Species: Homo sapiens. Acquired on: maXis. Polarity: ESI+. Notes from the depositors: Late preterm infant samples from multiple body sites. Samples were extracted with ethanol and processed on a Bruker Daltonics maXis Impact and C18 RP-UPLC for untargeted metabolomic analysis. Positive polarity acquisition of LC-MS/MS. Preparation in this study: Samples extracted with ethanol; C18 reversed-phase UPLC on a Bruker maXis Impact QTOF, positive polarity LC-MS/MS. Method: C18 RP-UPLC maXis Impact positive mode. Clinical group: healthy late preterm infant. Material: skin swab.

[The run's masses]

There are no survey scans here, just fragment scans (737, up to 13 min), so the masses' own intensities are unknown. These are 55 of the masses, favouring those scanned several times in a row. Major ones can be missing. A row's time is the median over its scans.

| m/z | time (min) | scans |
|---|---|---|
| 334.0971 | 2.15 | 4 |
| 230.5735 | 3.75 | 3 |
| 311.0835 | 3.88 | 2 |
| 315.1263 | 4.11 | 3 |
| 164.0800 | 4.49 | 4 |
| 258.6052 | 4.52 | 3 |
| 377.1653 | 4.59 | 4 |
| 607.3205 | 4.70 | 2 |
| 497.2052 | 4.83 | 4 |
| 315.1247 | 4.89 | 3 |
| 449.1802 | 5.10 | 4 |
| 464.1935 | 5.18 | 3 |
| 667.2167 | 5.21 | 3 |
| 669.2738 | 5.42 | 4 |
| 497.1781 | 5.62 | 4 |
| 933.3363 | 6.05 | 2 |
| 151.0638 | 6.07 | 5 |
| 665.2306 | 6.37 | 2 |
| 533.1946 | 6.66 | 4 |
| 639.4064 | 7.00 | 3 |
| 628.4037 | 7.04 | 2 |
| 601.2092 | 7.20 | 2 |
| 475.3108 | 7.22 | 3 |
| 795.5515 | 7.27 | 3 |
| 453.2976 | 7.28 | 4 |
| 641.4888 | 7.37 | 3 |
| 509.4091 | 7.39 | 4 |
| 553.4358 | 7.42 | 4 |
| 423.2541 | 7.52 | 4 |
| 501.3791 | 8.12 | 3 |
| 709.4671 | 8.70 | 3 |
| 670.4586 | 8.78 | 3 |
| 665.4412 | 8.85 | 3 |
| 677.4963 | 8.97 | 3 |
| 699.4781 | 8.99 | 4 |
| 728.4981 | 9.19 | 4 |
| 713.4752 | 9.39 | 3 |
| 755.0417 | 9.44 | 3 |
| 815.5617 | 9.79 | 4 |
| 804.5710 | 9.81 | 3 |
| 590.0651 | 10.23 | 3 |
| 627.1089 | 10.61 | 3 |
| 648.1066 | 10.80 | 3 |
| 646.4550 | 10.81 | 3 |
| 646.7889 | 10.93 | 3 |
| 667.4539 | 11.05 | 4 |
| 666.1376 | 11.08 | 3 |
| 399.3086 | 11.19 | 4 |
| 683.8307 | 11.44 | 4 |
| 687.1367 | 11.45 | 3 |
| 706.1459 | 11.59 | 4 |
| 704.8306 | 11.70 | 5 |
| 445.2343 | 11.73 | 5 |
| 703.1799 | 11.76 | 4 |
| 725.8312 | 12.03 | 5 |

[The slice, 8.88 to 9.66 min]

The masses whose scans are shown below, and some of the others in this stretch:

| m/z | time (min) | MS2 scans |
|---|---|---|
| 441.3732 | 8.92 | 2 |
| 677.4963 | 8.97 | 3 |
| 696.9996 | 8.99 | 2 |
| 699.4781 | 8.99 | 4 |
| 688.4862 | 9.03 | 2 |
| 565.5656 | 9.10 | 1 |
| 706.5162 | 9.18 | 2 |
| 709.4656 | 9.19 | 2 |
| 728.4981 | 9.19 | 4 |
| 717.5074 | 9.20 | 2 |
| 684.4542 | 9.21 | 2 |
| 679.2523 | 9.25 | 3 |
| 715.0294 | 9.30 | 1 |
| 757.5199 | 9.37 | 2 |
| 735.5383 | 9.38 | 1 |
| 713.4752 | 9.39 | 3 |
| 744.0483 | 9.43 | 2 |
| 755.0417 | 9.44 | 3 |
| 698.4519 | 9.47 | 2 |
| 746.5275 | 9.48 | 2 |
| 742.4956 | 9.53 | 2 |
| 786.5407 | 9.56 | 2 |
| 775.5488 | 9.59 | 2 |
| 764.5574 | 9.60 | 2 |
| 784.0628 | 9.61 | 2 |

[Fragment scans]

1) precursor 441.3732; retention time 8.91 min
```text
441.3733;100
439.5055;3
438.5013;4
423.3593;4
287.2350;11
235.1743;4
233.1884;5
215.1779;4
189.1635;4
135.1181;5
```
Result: Likely 11-oxo-alpha-amyrin, CC1CCC2(C)CCC3(C)C(=CC(=O)C4C5(C)CCC(O)C(C)(C)C5CCC43C)C2C1C or a close isomer (C30H48O2, [M+H]+). Likely class: Prenol lipids.
Structure candidates for C30H48O2 [M+H]+, most likely first: 0.20 11-oxo-alpha-amyrin, CC1CCC2(C)CCC3(C)C(=CC(=O)C4C5(C)CCC(O)C(C)(C)C5CCC43C)C2C1C; 0.15 11-oxo-beta-amyrin, CC1(C)CCC2(C)CCC3(C)C(=CC(=O)C4C5(C)CCC(O)C(C)(C)C5CCC43C)C2C1; 0.65 other
Peak formulas, by exact mass: 135.1181 C10H15+; 189.1635 C14H21+; 215.1779 C16H23+; 233.1884 C16H25O+; 287.2350 C20H31O+; 423.3593 C30H47O+ (loss of H2O); 441.3733 precursor

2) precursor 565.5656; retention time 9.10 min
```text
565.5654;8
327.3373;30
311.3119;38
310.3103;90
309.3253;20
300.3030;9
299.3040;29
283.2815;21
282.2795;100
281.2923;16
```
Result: Likely N-[2-(hexadecanoylamino)ethyl]octadecanamide, CCCCCCCCCCCCCCCCCC(=O)NCCNC(=O)CCCCCCCCCCCCCCC or a close isomer (C36H72N2O2, [M+H]+).
Peak formulas, by exact mass: 281.2923 C18H37N2+; 282.2795 C18H36NO+; 299.3040 C18H39N2O+; 309.3253 C20H41N2+; 310.3103 C20H40NO+; 327.3373 C20H43N2O+; 565.5654 precursor

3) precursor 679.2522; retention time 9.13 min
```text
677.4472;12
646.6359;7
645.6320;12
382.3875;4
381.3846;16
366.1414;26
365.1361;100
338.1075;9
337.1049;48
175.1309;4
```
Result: No formula scored well. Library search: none.

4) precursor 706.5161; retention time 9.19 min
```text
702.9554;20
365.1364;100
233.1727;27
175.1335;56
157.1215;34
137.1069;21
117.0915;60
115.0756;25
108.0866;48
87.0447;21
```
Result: Best ion formula, uncertain: C41H73NO6P+. Another ion of the same compound would help confirm this.

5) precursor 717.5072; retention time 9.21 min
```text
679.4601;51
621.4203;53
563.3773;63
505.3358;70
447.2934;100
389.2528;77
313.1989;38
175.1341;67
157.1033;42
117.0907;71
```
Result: Formula candidates: C46H69O6+ 0.20. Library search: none.

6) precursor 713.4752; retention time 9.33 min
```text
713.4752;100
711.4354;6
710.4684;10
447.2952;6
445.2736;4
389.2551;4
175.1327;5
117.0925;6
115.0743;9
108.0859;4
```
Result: No formula scored well. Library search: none.

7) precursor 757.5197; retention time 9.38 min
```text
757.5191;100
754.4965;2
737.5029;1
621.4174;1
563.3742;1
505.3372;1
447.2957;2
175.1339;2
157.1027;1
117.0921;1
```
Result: Best ion formula, uncertain: C42H75N2NaO6P+. Another ion of the same compound would help confirm this.

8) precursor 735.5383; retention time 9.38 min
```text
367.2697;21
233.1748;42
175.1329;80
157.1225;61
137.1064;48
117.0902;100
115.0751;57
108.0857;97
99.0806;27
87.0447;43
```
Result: Best ion formula, uncertain: C42H76N2O6P+. A better scan would help confirm this.
Peak formulas, by exact mass: 87.0447 C4H7O2+; 99.0806 C6H11O+; 115.0751 C6H11O2+; 117.0902 C6H13O2+; 137.1064 C8H13N2+; 157.1225 C9H17O2+; 175.1329 C9H19O3+; 367.2697 C17H40N2O4P+

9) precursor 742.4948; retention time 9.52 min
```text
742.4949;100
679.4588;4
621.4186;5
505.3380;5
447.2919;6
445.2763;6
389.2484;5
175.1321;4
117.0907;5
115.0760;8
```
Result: Formula candidates: C40H72NO9S+ 0.17. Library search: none.

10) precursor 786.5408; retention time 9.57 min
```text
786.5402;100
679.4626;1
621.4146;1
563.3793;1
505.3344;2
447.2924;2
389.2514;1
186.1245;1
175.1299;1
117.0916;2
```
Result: Best ion formula, uncertain: C44H78NNaO7P+. Another ion of the same compound would help confirm this.

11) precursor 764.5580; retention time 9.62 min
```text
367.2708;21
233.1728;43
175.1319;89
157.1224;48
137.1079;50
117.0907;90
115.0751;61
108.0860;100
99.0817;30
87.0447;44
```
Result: Best ion formula, uncertain: C44H79NO7P+. A better scan would help confirm this.
Peak formulas, by exact mass: 87.0447 C4H7O2+; 99.0817 C6H11O+; 115.0751 C6H11O2+; 117.0907 C6H13O2+; 157.1224 C9H17O2+; 175.1319 C9H19O3+; 233.1728 C12H25O4+

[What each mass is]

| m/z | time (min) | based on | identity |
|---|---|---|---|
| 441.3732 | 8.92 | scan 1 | likely 11-oxo-alpha-amyrin or an isomer, C30H48O2 [M+H]+ |
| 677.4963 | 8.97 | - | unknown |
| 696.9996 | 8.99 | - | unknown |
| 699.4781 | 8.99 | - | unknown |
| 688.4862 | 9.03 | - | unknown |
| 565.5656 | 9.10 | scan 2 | likely N-[2-(hexadecanoylamino)ethyl]octadecanamide or an isomer, C36H72N2O2 [M+H]+, usually a lab contaminant |
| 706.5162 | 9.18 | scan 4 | tentatively C41H73NO6P+ |
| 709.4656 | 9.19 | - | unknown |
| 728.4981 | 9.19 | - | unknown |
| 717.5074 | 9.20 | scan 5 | unknown |
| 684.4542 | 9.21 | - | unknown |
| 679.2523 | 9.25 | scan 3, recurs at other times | unknown (perhaps background, or a peak's tail) |
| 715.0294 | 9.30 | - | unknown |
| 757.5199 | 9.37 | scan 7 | tentatively C42H75N2NaO6P+ |
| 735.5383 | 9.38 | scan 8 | tentatively C42H76N2O6P+ |
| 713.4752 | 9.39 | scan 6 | unknown |
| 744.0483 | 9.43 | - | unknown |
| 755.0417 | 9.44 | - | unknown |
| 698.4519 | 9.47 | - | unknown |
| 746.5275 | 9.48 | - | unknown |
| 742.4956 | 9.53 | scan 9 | unknown |
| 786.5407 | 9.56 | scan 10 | tentatively C44H78NNaO7P+ |
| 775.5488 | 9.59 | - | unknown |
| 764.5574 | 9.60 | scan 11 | tentatively C44H79NO7P+ |
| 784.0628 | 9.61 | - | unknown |